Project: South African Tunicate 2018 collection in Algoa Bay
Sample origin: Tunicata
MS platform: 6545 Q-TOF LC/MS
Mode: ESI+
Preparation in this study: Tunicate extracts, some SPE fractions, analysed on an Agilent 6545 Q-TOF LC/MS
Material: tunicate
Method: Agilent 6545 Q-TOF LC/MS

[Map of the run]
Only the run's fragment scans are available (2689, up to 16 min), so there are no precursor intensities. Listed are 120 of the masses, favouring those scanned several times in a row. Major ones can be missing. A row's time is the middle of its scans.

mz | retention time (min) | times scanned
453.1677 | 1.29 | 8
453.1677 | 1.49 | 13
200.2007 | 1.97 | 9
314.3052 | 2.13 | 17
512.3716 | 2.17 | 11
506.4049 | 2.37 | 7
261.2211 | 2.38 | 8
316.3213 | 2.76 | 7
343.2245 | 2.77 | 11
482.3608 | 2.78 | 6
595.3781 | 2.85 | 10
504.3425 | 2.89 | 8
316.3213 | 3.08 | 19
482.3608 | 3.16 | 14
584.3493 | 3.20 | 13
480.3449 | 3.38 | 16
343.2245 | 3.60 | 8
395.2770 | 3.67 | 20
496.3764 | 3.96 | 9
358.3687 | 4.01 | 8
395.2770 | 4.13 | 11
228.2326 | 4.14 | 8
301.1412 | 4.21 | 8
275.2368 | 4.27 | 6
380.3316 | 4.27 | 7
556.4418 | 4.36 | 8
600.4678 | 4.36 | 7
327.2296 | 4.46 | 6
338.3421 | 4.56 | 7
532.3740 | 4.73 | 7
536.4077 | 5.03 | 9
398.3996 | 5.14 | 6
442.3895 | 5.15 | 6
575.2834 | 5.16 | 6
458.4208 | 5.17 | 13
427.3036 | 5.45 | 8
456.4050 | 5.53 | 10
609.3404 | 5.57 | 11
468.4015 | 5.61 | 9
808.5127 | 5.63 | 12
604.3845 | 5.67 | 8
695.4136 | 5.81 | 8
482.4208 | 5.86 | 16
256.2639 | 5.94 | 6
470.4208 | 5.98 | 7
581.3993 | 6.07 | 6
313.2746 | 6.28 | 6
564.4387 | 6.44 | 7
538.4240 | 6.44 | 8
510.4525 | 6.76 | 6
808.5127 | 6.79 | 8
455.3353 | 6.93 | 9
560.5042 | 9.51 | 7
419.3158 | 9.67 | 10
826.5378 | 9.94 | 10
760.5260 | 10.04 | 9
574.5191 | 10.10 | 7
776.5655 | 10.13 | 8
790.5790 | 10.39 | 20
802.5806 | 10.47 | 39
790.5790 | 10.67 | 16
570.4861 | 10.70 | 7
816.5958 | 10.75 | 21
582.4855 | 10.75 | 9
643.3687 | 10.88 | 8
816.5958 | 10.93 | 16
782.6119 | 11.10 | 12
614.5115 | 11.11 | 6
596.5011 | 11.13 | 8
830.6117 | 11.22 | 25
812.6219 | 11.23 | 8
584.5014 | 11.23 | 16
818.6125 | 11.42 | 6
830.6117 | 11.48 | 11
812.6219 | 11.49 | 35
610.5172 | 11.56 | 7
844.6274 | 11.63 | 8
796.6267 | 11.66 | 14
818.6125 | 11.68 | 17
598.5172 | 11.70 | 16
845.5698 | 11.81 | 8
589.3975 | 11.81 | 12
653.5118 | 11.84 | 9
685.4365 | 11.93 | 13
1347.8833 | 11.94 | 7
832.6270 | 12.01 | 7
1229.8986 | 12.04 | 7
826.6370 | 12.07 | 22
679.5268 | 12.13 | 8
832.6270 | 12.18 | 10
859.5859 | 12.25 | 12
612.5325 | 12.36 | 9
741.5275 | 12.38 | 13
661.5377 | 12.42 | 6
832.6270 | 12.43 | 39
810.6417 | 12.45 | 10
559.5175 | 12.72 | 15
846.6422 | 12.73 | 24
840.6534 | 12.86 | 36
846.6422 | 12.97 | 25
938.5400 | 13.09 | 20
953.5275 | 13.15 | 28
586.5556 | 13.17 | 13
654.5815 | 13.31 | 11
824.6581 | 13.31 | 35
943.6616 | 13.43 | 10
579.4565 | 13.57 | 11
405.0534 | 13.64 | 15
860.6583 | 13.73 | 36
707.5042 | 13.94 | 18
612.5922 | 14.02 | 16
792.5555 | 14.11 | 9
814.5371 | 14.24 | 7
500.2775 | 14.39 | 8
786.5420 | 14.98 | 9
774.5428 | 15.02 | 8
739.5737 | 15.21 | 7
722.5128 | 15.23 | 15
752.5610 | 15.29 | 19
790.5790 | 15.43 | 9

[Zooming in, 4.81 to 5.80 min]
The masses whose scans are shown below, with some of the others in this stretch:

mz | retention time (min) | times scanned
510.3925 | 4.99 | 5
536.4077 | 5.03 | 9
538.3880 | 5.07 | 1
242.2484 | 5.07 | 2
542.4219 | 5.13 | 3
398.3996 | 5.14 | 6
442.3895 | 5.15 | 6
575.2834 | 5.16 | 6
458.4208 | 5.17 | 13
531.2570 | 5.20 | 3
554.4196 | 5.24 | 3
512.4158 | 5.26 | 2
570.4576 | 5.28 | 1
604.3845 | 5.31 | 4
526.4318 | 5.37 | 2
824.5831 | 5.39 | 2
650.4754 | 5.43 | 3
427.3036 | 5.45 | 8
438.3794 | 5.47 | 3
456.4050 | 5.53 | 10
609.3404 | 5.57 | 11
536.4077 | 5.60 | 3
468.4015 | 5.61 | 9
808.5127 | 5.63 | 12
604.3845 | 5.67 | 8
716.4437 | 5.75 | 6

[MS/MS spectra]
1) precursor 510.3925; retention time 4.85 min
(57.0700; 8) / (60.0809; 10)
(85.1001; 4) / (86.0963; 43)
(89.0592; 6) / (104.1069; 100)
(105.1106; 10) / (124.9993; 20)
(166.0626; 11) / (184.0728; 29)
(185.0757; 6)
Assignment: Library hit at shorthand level: LPC O-18:0 | C26H56NO6P | [M+H]+. The spectrum gives chain length, not branching or attachment site.

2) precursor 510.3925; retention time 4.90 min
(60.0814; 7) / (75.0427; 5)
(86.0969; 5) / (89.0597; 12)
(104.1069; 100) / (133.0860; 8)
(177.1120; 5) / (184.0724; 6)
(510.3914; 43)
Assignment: Assigned ions: 104.1069 C5H14NO+, 86.0969 C5H12N+, 60.0814 C3H10N+. Ion C26H57NO6P+, likely [M+H]+ of C26H56NO6P; structure open.

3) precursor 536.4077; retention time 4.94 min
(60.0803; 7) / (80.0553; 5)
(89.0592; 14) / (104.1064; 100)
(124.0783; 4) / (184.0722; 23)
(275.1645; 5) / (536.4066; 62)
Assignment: Probably LPC O-20:1, C28H58NO6P, as [M+H]+.

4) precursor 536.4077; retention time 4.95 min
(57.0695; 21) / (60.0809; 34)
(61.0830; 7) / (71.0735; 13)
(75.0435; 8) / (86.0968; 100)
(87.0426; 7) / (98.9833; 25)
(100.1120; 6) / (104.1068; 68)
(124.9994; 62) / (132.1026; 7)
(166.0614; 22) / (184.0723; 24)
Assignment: Ion C28H59NO6P+, likely [M+H]+ of C28H58NO6P; structure open. Likely class: Glycerophospholipids.
Possible structures for C28H58NO6P [M+H]+ (probability): CCCCCCCCCCCCCCCCCCOCC(CP(=O)([O-])OCC[N+](C)(C)C)OC(C)=O: 6% | CCCCCCCCCCCCC=CCCCCCOCC(COP(=O)([O-])OCC[N+](C)(C)C)OC: 5% | something else: 89%

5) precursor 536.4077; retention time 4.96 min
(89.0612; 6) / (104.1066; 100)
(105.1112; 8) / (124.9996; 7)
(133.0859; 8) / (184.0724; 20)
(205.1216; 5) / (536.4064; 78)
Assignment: Peaks explained: 124.9996 C2H6O4P+, 104.1066 C5H14NO+. Probably LPC O-20:1, C28H58NO6P, as [M+H]+.

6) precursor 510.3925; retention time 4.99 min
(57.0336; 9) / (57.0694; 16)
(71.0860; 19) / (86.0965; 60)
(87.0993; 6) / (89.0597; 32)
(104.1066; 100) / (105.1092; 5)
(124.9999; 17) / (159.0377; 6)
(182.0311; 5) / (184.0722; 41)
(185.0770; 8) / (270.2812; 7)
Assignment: Level 3: C26H56NO6P | [M+H]+ | LPC O-18:0 or isomer. The spectrum gives chain length, not branching or attachment site.

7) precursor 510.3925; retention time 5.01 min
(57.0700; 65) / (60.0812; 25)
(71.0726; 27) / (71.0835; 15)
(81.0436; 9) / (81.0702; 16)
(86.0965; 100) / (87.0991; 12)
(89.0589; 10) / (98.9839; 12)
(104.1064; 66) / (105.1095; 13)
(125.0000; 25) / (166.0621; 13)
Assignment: Tentative composition C26H57NO6P+. Likely class: Glycerophospholipids.

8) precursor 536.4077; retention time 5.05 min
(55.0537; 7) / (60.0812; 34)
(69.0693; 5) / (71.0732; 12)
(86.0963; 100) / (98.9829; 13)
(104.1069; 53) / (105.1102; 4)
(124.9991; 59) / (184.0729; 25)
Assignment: Fragments: 124.9991 C2H6O4P+, 104.1069 C5H14NO+, 86.0963 C5H12N+. Ion C28H59NO6P+, likely [M+H]+ of C28H58NO6P; structure open.
Possible structures for C28H58NO6P [M+H]+ (probability): CCCCCCCCCCCCCCCCCCOCC(CP(=O)([O-])OCC[N+](C)(C)C)OC(C)=O: 6% | CCCCCCCCCCCCC=CCCCCCOCC(COP(=O)([O-])OCC[N+](C)(C)C)OC: 5% | something else: 89%

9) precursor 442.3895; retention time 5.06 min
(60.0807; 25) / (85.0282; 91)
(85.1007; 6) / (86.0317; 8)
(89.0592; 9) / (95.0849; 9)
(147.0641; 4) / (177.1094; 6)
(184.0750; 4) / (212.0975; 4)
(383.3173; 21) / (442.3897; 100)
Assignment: Assigned ions: 383.3173 C23H43O4+, 95.0849 C7H11+, 85.0282 C4H5O2+, 60.0807 C3H10N+. CAR 19:0, C26H51NO4, [M+H]+; acylcarnitine by its class-specific fragments.

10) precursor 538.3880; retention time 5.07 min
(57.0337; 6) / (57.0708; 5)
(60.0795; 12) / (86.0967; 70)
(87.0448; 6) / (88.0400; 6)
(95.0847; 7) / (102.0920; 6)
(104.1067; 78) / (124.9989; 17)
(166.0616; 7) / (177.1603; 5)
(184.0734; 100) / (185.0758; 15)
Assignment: Assigned product ions: 124.9989 C2H6O4P+, 104.1067 C5H14NO+, 95.0847 C7H11+, 87.0448 C4H7O2+, 86.0967 C5H12N+, 57.0337 C3H5O+. LPC 19:0, C27H56NO7P, [M+H]+; lysophosphatidylcholine by its class-specific fragments.

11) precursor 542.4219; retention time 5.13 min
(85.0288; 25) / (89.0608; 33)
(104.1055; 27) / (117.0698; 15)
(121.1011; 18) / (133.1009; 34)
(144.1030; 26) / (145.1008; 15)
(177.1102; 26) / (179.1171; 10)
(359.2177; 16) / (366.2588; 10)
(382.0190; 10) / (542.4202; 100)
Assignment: Tentative composition C34H56NO4+.

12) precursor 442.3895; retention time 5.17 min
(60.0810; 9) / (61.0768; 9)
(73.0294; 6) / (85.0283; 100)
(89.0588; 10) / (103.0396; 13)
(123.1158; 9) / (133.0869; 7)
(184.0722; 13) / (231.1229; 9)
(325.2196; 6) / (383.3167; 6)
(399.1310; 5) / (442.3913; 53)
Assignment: Assigned product ions: 123.1158 C9H15+, 103.0396 C4H7O3+, 85.0283 C4H5O2+, 60.0810 C3H10N+. Lipid: CAR 19:0 (C26H51NO4, [M+H]+). The spectrum gives chain length, not branching or attachment site.

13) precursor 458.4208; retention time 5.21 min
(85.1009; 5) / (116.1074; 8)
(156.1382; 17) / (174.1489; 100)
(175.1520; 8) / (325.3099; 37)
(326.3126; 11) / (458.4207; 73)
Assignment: Ion C27H56NO4+, likely [M+H]+ of C27H55NO4; structure open. Likely class: Fatty Acyls.
Possible structures for C27H55NO4 [M+H]+ (probability): CCCCCCCCCCCCCCCCCC(=O)OC(C)CN(CC(C)O)CC(C)O (in silico): 10% | something else: 90%

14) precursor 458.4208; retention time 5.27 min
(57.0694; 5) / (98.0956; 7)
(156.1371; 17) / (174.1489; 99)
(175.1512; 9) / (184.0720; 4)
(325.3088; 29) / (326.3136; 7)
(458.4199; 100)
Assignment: Fragments: 325.3088 C21H41O2+, 174.1489 C9H20NO2+, 98.0956 C6H12N+, 57.0694 C4H9+. Ion C27H56NO4+, likely [M+H]+ of C27H55NO4; structure open.
Possible structures for C27H55NO4 [M+H]+ (probability): CCCCCCCCCCCCCCCCCC(=O)OC(C)CN(CC(C)O)CC(C)O (in silico): 10% | something else: 90%

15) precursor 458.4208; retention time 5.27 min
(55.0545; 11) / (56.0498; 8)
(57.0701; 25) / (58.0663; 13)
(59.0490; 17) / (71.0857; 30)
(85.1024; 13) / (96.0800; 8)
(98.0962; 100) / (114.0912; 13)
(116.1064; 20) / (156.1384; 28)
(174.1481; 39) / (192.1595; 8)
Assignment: Assigned ions: 174.1481 C9H20NO2+, 98.0962 C6H12N+, 71.0857 C5H11+. Ion formula C27H56NO4+; adduct and structure open.
Possible structures for C27H55NO4 [M+H]+ (probability): CCCCCCCCCCCCCCCCCC(=O)OC(C)CN(CC(C)O)CC(C)O (in silico): 12% | something else: 88%

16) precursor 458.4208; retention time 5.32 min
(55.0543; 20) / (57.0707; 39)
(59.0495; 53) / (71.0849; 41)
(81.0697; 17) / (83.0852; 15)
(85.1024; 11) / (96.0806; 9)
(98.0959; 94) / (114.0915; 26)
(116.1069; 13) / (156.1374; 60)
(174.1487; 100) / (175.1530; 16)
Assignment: Assigned ions: 174.1487 C9H20NO2+, 156.1374 C9H18NO+, 98.0959 C6H12N+. Ion C27H56NO4+, likely [M+H]+ of C27H55NO4; structure open.

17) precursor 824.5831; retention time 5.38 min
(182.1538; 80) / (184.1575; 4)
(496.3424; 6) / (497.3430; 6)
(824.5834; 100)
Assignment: Tentative composition C42H86N3O8S2+. Another ion of the same compound would help confirm this.

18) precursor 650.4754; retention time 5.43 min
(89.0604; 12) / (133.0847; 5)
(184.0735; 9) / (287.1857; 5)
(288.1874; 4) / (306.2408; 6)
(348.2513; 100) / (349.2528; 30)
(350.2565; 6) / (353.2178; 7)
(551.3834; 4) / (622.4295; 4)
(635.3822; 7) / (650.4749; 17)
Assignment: Assigned product ions: 551.3834 C32H56O5P+, 348.2513 C21H34NO3+, 306.2408 C19H32NO2+, 287.1857 C15H27O5+. Probably PC 26:0, C34H68NO8P, as [M+H]+.

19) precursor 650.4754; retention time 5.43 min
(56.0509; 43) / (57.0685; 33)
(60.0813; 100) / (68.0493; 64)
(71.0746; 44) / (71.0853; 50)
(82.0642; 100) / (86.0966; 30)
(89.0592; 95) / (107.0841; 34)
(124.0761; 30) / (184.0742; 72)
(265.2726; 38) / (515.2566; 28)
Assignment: Lipid: PC 26:0 (C34H68NO8P, [M+H]+).

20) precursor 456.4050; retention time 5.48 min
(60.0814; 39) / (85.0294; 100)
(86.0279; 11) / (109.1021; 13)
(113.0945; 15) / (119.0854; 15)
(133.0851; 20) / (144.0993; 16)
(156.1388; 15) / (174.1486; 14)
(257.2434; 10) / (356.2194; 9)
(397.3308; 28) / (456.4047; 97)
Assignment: [M+H]+ of CAR 20:0, C27H53NO4 (rule-based lipid annotation). Branching and the place of the chain on the backbone are not determined.

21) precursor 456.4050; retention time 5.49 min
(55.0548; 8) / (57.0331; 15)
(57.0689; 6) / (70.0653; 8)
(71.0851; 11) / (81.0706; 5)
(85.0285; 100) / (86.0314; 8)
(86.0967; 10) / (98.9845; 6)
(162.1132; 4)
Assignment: Ion formula C27H54NO4+; adduct and structure open.

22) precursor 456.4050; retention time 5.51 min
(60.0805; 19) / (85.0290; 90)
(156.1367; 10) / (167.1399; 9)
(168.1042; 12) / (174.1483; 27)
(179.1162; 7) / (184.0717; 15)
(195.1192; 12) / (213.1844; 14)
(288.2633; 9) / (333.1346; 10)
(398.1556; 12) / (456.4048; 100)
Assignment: Assigned ions: 174.1483 C9H20NO2+, 85.0290 C4H5O2+, 60.0805 C3H10N+. Ion formula C27H54NO4+; adduct and structure open. Likely class: Fatty Acyls.

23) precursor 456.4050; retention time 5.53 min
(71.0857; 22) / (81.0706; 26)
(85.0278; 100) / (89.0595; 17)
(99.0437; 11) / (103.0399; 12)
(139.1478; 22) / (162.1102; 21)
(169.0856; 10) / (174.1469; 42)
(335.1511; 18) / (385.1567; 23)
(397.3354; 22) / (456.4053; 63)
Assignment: Peaks explained: 169.0856 C9H13O3+, 139.1478 C10H19+, 99.0437 C5H7O2+, 85.0278 C4H5O2+, 81.0706 C6H9+, 71.0857 C5H11+. Ion formula C27H54NO4+; adduct and structure open.

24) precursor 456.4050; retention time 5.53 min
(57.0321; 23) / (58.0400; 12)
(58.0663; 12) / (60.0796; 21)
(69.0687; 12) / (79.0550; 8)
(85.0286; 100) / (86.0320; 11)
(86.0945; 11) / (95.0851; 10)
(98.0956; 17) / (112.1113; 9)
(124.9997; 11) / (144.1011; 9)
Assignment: Peaks explained: 144.1011 C7H14NO2+, 98.0956 C6H12N+, 95.0851 C7H11+, 85.0286 C4H5O2+. Ion formula C27H54NO4+; adduct and structure open.

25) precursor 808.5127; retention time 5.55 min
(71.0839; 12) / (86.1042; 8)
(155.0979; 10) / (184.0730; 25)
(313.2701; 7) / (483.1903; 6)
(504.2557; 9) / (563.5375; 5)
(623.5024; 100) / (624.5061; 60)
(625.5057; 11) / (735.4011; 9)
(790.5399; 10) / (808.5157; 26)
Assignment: PS 38:6, C44H74NO10P, [M+H]+; phosphatidylserine by its class-specific fragments. Only the total of carbons and double bonds is known.

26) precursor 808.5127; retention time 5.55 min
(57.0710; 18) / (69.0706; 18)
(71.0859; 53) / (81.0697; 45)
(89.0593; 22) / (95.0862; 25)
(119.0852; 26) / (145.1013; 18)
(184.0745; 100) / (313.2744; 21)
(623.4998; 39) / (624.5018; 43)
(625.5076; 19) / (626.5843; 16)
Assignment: Peaks explained: 119.0852 C9H11+, 95.0862 C7H11+, 81.0697 C6H9+, 71.0859 C5H11+. phosphatidylserine; PS 38:6; C44H74NO10P; [M+H]+. Sum composition; the individual chains are not resolved.

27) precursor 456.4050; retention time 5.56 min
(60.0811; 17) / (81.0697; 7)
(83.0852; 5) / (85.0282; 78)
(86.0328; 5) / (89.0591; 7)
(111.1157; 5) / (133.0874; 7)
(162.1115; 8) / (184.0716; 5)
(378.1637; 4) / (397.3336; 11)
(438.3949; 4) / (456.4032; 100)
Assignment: Fragments: 438.3949 C27H52NO3+, 162.1115 C7H16NO3+, 85.0282 C4H5O2+, 83.0852 C6H11+, 81.0697 C6H9+, 60.0811 C3H10N+. Lipid: CAR 20:0 (C27H53NO4, [M+H]+).

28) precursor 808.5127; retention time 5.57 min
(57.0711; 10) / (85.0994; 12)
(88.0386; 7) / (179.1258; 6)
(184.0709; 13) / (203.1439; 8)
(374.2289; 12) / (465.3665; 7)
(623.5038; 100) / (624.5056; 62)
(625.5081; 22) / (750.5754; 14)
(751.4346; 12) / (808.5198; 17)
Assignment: PS 38:6, C44H74NO10P, [M+H]+; phosphatidylserine by its class-specific fragments. Sum composition; the individual chains are not resolved.

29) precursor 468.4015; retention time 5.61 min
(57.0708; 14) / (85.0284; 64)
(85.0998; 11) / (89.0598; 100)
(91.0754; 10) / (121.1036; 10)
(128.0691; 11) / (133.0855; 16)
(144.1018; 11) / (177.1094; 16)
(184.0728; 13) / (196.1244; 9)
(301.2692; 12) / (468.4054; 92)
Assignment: Fragments with one fitting formula: 91.0754 C4H11O2+, 89.0598 C4H9O2+, 85.0284 C4H5O2+. Often a marker: 89.0598 (polyethylene glycol unit); isomers are possible.

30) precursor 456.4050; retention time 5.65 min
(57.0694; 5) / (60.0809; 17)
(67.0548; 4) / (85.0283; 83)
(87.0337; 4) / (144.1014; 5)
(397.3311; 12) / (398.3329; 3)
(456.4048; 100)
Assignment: Fragments: 397.3311 C24H45O4+, 85.0283 C4H5O2+, 60.0809 C3H10N+, 57.0694 C4H9+. Lipid: CAR 20:0 (C27H53NO4, [M+H]+). The spectrum gives chain length, not branching or attachment site.

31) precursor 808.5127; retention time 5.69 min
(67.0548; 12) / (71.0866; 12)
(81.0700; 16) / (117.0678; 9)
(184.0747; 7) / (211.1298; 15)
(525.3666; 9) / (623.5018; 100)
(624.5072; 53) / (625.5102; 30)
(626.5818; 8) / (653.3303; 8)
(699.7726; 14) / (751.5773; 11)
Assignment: Lipid: PS 38:6 (C44H74NO10P, [M+H]+).

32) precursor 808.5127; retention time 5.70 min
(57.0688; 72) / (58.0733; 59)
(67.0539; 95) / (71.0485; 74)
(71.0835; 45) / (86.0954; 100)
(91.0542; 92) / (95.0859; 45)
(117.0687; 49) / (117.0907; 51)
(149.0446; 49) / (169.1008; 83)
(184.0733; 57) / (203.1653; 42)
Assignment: Assigned product ions: 169.1008 C13H13+, 91.0542 C7H7+, 86.0954 C5H12N+, 67.0539 C5H7+. Tentatively the lipid PS 38:5;O (C44H76NO11P, [M+H-H2O]+).

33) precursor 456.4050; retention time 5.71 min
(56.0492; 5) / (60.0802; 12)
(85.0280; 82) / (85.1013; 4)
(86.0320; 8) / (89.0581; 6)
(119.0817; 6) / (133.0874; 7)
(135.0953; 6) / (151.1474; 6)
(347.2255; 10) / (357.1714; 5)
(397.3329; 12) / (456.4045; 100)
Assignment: Peaks explained: 397.3329 C24H45O4+, 151.1474 C11H19+, 85.0280 C4H5O2+, 60.0802 C3H10N+. Fragments are those of a acylcarnitine. Mass fits CAR 20:0, C27H53NO4, as [M+H]+. Branching and the place of the chain on the backbone are not determined.

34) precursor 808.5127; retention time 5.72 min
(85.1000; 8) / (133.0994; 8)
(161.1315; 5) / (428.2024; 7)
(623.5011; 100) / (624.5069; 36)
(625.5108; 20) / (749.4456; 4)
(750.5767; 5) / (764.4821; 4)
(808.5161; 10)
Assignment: phosphatidylserine; PS 38:6; C44H74NO10P; [M+H]+. Sum composition; the individual chains are not resolved.

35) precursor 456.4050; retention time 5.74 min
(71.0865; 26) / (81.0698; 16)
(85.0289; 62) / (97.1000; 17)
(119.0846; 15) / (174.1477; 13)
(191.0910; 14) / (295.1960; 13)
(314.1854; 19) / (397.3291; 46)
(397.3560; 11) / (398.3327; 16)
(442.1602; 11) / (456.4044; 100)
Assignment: Fragment formulas: 397.3291 C24H45O4+, 85.0289 C4H5O2+, 81.0698 C6H9+. acylcarnitine; CAR 20:0; C27H53NO4; [M+H]+. Branching and the place of the chain on the backbone are not determined.

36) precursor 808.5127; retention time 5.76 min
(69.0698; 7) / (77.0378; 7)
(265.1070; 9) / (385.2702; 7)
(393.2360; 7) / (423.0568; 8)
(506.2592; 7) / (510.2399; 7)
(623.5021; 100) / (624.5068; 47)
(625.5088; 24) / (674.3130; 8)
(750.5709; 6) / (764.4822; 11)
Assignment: Fragment formulas: 764.4822 C42H71NO9P+, 265.1070 C14H17O5+. phosphatidylserine; PS 38:6; C44H74NO10P; [M+H]+.

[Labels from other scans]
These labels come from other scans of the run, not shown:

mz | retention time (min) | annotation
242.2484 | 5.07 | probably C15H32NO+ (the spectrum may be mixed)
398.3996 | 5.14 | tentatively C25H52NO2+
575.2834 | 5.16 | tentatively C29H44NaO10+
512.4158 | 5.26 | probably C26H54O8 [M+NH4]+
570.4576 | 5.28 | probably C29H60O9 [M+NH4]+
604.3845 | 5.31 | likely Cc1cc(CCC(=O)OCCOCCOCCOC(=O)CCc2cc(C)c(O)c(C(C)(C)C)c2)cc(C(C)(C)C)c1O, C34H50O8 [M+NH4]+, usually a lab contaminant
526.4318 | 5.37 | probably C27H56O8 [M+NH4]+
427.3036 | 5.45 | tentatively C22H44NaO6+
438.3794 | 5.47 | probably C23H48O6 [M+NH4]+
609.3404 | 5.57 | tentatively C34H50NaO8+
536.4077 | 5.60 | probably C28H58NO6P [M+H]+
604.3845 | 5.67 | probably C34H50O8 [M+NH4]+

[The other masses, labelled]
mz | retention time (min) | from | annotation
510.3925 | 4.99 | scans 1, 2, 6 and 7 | putatively LPC O-18:0, C26H56NO6P [M+H]+
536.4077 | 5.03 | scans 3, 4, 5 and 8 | likely LPC O-20:1, C28H58NO6P [M+H]+
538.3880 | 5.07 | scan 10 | LPC 19:0, C27H56NO7P [M+H]+
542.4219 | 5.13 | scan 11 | tentatively C34H56NO4+
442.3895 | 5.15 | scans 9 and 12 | CAR 19:0, C26H51NO4 [M+H]+
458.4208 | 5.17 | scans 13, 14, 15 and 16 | probably C27H55NO4 [M+H]+
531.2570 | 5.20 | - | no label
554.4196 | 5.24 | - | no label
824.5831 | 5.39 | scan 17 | tentatively C42H86N3O8S2+
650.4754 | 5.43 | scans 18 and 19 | likely PC 26:0, C34H68NO8P [M+H]+
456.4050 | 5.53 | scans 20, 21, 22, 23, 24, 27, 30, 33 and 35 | CAR 20:0, C27H53NO4 [M+H]+
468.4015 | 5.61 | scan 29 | no label
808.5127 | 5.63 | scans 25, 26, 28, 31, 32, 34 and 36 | PS 38:6, C44H74NO10P [M+H]+
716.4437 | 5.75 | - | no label